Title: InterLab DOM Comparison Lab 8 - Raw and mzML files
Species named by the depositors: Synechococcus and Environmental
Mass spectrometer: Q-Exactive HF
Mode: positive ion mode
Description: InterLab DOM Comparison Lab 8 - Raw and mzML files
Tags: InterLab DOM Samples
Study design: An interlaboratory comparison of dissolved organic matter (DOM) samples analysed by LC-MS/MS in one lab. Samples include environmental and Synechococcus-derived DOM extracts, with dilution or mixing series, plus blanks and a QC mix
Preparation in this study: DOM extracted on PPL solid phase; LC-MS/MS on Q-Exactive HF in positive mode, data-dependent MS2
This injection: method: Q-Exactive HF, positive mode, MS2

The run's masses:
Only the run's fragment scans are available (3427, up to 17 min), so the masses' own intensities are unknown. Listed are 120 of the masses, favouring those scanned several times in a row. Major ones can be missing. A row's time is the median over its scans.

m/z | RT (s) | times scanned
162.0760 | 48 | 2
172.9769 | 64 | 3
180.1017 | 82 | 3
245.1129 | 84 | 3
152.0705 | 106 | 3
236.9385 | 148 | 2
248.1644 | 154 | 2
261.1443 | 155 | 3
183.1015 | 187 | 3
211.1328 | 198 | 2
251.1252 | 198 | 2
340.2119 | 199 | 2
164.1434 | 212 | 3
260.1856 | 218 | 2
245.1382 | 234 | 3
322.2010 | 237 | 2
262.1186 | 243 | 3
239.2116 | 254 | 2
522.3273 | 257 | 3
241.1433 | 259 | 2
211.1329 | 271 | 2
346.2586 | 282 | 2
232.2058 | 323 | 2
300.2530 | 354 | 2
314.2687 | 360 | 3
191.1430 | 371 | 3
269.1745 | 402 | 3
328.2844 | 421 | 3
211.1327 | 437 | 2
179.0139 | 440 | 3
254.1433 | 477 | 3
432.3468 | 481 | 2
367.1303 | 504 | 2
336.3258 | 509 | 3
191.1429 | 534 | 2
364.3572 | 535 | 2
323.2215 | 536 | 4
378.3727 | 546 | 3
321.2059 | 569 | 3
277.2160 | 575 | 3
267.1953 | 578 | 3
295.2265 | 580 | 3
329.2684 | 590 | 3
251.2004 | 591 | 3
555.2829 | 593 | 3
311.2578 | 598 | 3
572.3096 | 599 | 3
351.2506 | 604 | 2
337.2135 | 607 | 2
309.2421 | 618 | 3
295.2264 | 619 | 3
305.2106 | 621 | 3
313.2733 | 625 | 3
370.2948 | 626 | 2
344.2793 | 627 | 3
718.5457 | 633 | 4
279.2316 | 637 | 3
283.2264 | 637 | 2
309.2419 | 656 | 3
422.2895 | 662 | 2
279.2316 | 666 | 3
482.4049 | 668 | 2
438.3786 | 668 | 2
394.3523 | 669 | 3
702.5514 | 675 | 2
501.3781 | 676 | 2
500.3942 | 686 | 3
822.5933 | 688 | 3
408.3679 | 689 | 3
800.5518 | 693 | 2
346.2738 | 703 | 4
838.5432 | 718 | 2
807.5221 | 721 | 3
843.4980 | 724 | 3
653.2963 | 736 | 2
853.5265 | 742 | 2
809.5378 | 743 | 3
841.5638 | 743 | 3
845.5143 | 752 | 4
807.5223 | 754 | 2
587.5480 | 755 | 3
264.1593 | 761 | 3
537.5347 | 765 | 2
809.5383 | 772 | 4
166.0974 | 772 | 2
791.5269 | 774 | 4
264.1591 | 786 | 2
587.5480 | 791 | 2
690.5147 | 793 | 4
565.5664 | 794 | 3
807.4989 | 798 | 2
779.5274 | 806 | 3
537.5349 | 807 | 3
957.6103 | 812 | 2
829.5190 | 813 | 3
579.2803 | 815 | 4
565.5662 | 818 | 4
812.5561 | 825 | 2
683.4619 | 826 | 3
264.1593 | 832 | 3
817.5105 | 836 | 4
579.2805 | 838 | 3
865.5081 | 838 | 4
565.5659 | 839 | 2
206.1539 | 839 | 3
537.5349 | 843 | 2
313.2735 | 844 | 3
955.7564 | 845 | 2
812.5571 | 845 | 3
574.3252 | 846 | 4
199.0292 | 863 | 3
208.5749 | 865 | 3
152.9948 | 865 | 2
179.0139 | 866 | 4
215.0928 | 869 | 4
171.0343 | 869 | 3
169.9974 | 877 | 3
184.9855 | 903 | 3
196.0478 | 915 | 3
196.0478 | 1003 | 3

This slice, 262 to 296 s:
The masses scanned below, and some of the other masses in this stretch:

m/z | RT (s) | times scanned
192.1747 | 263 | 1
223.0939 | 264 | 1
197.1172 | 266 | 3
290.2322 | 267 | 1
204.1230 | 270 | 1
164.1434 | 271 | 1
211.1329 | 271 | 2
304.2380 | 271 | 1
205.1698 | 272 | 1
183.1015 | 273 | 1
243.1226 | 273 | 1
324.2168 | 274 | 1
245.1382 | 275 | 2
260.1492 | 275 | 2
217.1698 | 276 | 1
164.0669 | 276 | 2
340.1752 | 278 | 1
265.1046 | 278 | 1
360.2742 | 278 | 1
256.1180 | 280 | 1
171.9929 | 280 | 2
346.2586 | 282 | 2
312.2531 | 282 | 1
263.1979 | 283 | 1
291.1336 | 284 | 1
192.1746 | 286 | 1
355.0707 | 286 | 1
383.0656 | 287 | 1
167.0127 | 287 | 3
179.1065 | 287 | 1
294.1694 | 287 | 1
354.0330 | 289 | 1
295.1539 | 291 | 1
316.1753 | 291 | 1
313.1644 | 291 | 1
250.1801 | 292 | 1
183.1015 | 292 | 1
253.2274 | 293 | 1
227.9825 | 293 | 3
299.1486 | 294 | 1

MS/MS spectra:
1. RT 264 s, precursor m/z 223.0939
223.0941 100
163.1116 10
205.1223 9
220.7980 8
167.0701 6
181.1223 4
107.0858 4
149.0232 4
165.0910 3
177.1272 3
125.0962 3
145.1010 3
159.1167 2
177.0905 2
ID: Best ion formula, uncertain: C10H16NaO4+. A better scan would help confirm this.

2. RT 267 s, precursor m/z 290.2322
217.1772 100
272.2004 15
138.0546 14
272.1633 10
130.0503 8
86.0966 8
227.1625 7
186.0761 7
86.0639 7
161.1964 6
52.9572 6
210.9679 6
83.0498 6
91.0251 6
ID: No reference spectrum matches. Formula: undetermined. Small ions: 86.0966 C5H12N+.

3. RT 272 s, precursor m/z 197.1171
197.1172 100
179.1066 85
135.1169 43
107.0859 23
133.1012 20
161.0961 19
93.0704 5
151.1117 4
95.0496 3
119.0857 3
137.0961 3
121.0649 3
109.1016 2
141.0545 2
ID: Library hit: Loliolide; C11H16O3; [M+H]+; CC1(C)CC(O)CC2(C)OC(=O)C=C12. Compound class: Organoheterocyclic compounds > Benzofurans.
Peak assignments:
- 197.1172 C11H17O3+ (precursor)
- 179.1066 C11H15O2+ (H2O lost)
- 161.0961 C11H13O+ (2 H2O lost)
- 151.1117 C10H15O+ (CH2O2 lost)
- 137.0961 C9H13O+ (C2H4O2 lost)
- 135.1169 C10H15+ (CH2O3 lost)
- 133.1012 C10H13+ (CH2O2 + H2O lost)
- 121.0649 C8H9O+ (C3H8O2 lost)
- 119.0857 C9H11+ (C2H6O3 lost)
- 109.1016 C8H13+ (C3H4O3 lost)
- 107.0859 C8H11+ (C3H6O3 lost)
- 95.0496 C6H7O+
- 93.0704 C7H9+

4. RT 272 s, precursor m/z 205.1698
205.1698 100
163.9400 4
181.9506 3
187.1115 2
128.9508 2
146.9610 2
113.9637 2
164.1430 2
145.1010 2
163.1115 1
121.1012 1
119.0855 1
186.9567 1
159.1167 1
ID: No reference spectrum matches. Formula: undetermined. Small ions: 159.1167 C12H15+, 145.1010 C11H13+, 121.1012 C9H13+, 119.0855 C9H11+.

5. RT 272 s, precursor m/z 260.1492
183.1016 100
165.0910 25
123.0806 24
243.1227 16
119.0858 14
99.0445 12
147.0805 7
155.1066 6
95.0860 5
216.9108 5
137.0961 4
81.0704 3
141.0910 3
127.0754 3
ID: The ion is C12H22NO5+. (p = 1.00).
Peak assignments:
- 243.1227 C12H19O5+ (NH3 lost)
- 183.1016 C10H15O3+ (C2H7NO2 lost)
- 165.0910 C10H13O2+
- 155.1066 C9H15O2+
- 147.0805 C10H11O+
- 123.0806 C8H11O+
- 119.0858 C9H11+
- 99.0445 C5H7O2+
- 95.0860 C7H11+

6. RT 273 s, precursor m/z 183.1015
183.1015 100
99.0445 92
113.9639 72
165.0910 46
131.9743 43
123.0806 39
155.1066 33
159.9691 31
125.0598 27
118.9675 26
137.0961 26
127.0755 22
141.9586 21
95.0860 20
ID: The ion is C10H15O3+. (p = 1.00).
Peak assignments:
- 183.1015 C10H15O3+ (precursor)
- 165.0910 C10H13O2+ (H2O lost)
- 155.1066 C9H15O2+ (CO lost)
- 137.0961 C9H13O+ (CH2O2 lost)
- 127.0755 C7H11O2+ (C3H4O lost)
- 125.0598 C7H9O2+ (C3H6O lost)
- 123.0806 C8H11O+ (C2H4O2 lost)
- 99.0445 C5H7O2+ (C5H8O lost)
- 95.0860 C7H11+ (C3H4O3 lost)

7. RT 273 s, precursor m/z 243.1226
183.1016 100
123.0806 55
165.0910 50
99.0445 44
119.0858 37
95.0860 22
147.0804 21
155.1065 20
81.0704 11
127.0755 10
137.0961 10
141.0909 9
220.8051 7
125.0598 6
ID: The ion is C12H19O5+. (p = 1.00).
Peak assignments:
- 183.1016 C10H15O3+ (C2H4O2 lost)
- 165.0910 C10H13O2+ (C2H6O3 lost)
- 155.1065 C9H15O2+ (C3H4O3 lost)
- 147.0804 C10H11O+
- 141.0909 C8H13O2+
- 137.0961 C9H13O+
- 127.0755 C7H11O2+
- 125.0598 C7H9O2+
- 123.0806 C8H11O+
- 119.0858 C9H11+
- 99.0445 C5H7O2+
- 95.0860 C7H11+
- 81.0704 C6H9+

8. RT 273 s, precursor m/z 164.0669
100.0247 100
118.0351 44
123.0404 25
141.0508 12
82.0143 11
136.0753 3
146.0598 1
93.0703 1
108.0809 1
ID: Reads as magnesium adduct ion (MgC6H10N3O+). (p = 0.56)

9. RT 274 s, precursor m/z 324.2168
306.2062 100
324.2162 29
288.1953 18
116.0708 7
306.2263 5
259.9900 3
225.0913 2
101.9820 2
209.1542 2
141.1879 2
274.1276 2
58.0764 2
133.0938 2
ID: Likely formula C18H29NO4 ([M+H]+, ion C18H30NO4+). (p = 0.95).
Peak assignments:
- 324.2162 C18H30NO4+ (precursor)
- 306.2062 C18H28NO3+ (H2O lost)
- 288.1953 C18H26NO2+ (2 H2O lost)
- 116.0708 C5H10NO2+
Candidates for C18H29NO4 [M+H]+, with the chance of each:
- CCCCCC(O)C=CCN(C)CC(O)c1ccc(O)c(O)c1 12%
- other 88%

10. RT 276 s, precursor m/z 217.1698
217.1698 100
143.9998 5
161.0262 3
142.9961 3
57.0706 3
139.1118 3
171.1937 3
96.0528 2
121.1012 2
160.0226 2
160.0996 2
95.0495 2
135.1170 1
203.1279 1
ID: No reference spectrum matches. Formula: undetermined. Small ions: 135.1170 C10H15+, 121.1012 C9H13+.

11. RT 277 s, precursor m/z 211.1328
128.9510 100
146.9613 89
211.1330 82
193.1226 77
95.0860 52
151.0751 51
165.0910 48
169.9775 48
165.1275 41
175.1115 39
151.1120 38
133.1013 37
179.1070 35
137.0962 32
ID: Likely formula C12H18O3 ([M+H]+, ion C12H19O3+). (p = 0.85).
Peak assignments:
- 211.1330 C12H19O3+ (precursor)
- 193.1226 C12H17O2+ (H2O lost)
- 179.1070 C11H15O2+ (CH4O lost)
- 175.1115 C12H15O+ (2 H2O lost)
- 165.1275 C11H17O+ (CH2O2 lost)
- 165.0910 C10H13O2+ (C2H6O lost)
- 151.1120 C10H15O+ (C2H4O2 lost)
- 151.0751 C9H11O2+ (C3H8O lost)
- 137.0962 C9H13O+ (C3H6O2 lost)
- 133.1013 C10H13+ (C2H6O3 lost)
- 95.0860 C7H11+
Candidates for C12H18O3 [M+H]+, with the chance of each:
- Jasmonic acid, CCC=CCC1C(=O)CCC1CC(=O)O 17%
- other 83%

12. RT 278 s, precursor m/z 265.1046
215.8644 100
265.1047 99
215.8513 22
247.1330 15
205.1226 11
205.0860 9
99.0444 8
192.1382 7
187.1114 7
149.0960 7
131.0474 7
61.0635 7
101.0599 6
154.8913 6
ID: Best ion formula, uncertain: C12H18NaO5+. Another ion of the same compound would help confirm this.

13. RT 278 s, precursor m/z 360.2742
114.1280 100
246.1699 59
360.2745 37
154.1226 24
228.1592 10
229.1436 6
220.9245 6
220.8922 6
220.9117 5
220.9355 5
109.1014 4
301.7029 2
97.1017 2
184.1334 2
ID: Likely formula C19H37NO5 ([M+H]+, ion C19H38NO5+). (p = 0.83).
Peak assignments:
- 360.2745 C19H38NO5+ (precursor)
- 246.1699 C12H24NO4+
- 229.1436 C12H21O4+
- 228.1592 C12H22NO3+
- 154.1226 C9H16NO+
- 114.1280 C7H16N+

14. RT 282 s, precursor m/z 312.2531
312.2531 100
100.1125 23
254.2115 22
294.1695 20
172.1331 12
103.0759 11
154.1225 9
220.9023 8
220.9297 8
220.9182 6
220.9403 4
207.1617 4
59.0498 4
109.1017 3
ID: Best ion formula, uncertain: C18H34NO3+. (p = 0.64).
Peak assignments:
- 312.2531 C18H34NO3+ (precursor)
- 254.2115 C15H28NO2+ (C3H6O lost)
- 207.1617 C13H21NO+•
- 172.1331 C9H18NO2+
- 154.1225 C9H16NO+
- 109.1017 C8H13+
- 103.0759 C5H11O2+
- 100.1125 C6H14N+
- 59.0498 C3H7O+

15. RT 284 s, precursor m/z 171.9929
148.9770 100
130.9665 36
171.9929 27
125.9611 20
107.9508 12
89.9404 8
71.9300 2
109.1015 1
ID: Likely inorganic or metal-containing ion. (p = 0.80)

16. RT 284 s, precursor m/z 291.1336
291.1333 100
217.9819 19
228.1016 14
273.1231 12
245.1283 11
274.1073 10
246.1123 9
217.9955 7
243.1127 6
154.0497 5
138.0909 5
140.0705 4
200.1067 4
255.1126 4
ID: Likely formula C15H18N2O4 ([M+H]+, ion C15H19N2O4+). (p = 0.76).
Peak assignments:
- 291.1333 C15H19N2O4+ (precursor)
- 274.1073 C15H16NO4+ (NH3 lost)
- 273.1231 C15H17N2O3+ (H2O lost)
- 255.1126 C15H15N2O2+ (2 H2O lost)
- 246.1123 C14H16NO3+ (CH3NO lost)
- 245.1283 C14H17N2O2+ (CH2O2 lost)
- 243.1127 C14H15N2O2+ (CH4O2 lost)
- 228.1016 C14H14NO2+ (CH5NO2 lost)
- 200.1067 C13H14NO+ (C2H5NO3 lost)
- 154.0497 C7H8NO3+
- 140.0705 C7H10NO2+
- 138.0909 C8H12NO+

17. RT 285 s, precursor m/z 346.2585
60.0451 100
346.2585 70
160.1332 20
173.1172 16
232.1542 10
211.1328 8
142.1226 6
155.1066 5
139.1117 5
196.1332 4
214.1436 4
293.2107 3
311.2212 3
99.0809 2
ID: Best ion formula, uncertain: C18H36NO5+. A better scan would help confirm this. (p = 0.81).
Peak assignments:
- 346.2585 C18H36NO5+ (precursor)
- 232.1542 C11H22NO4+
- 173.1172 C9H17O3+
- 160.1332 C8H18NO2+
- 155.1066 C9H15O2+
- 142.1226 C8H16NO+
- 139.1117 C9H15O+
- 60.0451 C2H6NO+

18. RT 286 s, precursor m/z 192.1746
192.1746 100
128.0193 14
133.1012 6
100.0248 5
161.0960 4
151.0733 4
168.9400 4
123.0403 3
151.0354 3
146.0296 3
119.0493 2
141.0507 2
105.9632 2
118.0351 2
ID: Best ion formula, uncertain: C13H22N+. A better scan would help confirm this.

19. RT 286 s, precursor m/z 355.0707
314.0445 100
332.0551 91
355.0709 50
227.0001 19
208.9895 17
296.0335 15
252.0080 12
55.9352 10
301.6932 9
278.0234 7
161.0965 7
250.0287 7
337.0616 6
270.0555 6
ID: Reads as iron adduct ion (FeC14H21NO6+). (p = 0.56)

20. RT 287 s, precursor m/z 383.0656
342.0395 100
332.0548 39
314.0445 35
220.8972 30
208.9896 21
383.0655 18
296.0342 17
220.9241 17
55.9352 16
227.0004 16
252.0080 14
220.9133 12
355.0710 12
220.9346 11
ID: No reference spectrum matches. Candidate ion formulas, none certain: C14H15N4O7S+, score 0.11. Mass differences fit CO to 355.0710.

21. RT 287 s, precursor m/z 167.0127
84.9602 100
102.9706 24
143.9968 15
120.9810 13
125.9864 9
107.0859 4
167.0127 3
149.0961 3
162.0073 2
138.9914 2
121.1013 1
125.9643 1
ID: Likely inorganic or metal-containing ion. (p = 0.80)

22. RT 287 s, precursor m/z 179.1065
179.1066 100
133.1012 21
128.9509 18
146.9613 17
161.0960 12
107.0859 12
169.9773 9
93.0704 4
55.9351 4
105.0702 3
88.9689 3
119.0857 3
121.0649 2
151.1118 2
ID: Likely formula C11H14O2 ([M+H]+, ion C11H15O2+). (p = 0.74).
Peak assignments:
- 179.1066 C11H15O2+ (precursor)
- 161.0960 C11H13O+ (H2O lost)
- 151.1118 C10H15O+ (CO lost)
- 133.1012 C10H13+ (CH2O2 lost)
- 121.0649 C8H9O+ (C3H6O lost)
- 119.0857 C9H11+ (C2H4O2 lost)
- 107.0859 C8H11+ (C3H4O2 lost)
- 105.0702 C8H9+ (C3H6O2 lost)
- 93.0704 C7H9+ (C4H6O2 lost)

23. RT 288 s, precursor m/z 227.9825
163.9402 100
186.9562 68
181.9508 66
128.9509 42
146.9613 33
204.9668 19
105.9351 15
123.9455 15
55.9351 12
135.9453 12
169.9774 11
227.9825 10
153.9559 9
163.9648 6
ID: Likely inorganic or metal-containing ion. (p = 0.80)

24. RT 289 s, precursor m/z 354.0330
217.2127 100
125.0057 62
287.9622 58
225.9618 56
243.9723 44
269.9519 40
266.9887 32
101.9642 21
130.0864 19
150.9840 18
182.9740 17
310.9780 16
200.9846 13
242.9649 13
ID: Likely inorganic or metal-containing ion. (p = 0.80)

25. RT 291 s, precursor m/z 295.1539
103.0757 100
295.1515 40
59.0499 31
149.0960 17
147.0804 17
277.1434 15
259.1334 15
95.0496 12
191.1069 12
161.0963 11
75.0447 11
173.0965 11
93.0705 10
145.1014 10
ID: Likely formula C16H22O5 ([M+H]+, ion C16H23O5+). (p = 0.76).
Peak assignments:
- 295.1515 C16H23O5+ (precursor)
- 277.1434 C16H21O4+ (H2O lost)
- 259.1334 C16H19O3+ (2 H2O lost)
- 191.1069 C12H15O2+
- 173.0965 C12H13O+
- 161.0963 C11H13O+
- 149.0960 C10H13O+
- 147.0804 C10H11O+
- 145.1014 C11H13+
- 103.0757 C5H11O2+
- 95.0496 C6H7O+
- 93.0705 C7H9+
- 75.0447 C3H7O2+
- 59.0499 C3H7O+

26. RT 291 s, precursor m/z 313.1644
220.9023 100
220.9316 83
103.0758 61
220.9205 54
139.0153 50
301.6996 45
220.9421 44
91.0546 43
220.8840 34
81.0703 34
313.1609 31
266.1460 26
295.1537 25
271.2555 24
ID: The ion is C16H25O6+. Another ion of the same compound would help confirm this.

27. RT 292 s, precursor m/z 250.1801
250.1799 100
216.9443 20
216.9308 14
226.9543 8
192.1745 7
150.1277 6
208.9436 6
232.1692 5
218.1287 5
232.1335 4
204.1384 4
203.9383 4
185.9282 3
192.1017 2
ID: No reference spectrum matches. Formula: undetermined. Mass differences fit H2O to 232.1692, C2H6O to 204.1384. Small ions: 150.1277 C10H16N+.

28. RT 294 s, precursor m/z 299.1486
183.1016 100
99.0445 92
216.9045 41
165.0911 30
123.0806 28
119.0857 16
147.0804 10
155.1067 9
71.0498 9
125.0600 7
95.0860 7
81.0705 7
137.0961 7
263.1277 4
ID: Likely formula C15H22O6 ([M+H]+, ion C15H23O6+). (p = 0.90).
Peak assignments:
- 183.1016 C10H15O3+
- 165.0911 C10H13O2+
- 155.1067 C9H15O2+
- 147.0804 C10H11O+
- 137.0961 C9H13O+
- 125.0600 C7H9O2+
- 123.0806 C8H11O+
- 119.0857 C9H11+
- 99.0445 C5H7O2+
- 95.0860 C7H11+
- 81.0705 C6H9+
- 71.0498 C4H7O+

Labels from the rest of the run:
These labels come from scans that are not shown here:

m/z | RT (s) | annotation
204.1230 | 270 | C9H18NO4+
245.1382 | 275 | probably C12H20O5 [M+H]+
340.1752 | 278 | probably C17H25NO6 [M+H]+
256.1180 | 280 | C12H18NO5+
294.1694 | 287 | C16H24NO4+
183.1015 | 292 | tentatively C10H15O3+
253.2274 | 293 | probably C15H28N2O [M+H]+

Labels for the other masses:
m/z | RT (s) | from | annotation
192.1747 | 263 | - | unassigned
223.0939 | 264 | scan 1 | tentatively C10H16NaO4+
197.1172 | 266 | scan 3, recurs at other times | putatively Loliolide, C11H16O3 [M+H]+ (perhaps background, or a peak's tail)
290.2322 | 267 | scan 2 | unassigned
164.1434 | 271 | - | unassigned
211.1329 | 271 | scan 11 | probably C12H18O3 [M+H]+
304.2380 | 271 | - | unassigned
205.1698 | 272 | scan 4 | unassigned
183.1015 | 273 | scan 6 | C10H15O3+
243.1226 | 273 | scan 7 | C12H19O5+
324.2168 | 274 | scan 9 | probably C18H29NO4 [M+H]+
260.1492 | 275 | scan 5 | C12H22NO5+
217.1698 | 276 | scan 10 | unassigned
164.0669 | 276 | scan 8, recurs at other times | probably a magnesium adduct ion (perhaps background, or a peak's tail)
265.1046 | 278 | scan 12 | tentatively C12H18NaO5+
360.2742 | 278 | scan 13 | probably C19H37NO5 [M+H]+
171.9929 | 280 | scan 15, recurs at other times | probably an inorganic or metal-containing ion (perhaps background, or a peak's tail)
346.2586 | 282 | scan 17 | tentatively C18H36NO5+
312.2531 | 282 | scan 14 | tentatively C18H34NO3+
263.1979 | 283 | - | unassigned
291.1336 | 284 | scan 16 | probably C15H18N2O4 [M+H]+
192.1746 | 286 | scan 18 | tentatively C13H22N+
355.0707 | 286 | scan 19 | probably an iron adduct ion
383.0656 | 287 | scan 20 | unassigned
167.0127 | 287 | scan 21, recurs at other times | probably an inorganic or metal-containing ion (perhaps background, or a peak's tail)
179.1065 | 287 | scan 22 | probably C11H14O2 [M+H]+
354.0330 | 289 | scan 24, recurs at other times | probably an inorganic or metal-containing ion (perhaps background, or a peak's tail)
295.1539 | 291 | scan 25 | probably C16H22O5 [M+H]+
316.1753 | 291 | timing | probably [M+NH4]+ of the molecule that gives 299.1486 (C15H22O6)
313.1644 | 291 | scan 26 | probably C16H25O6+
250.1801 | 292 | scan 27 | unassigned
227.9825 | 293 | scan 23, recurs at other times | probably an inorganic or metal-containing ion (perhaps background, or a peak's tail)
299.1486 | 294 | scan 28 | probably C15H22O6 [M+H]+

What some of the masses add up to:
- At 294 s, 2 masses probably come from one molecule, C15H22O6: 299.1486 [M+H]+ and 316.1753 [M+NH4]+.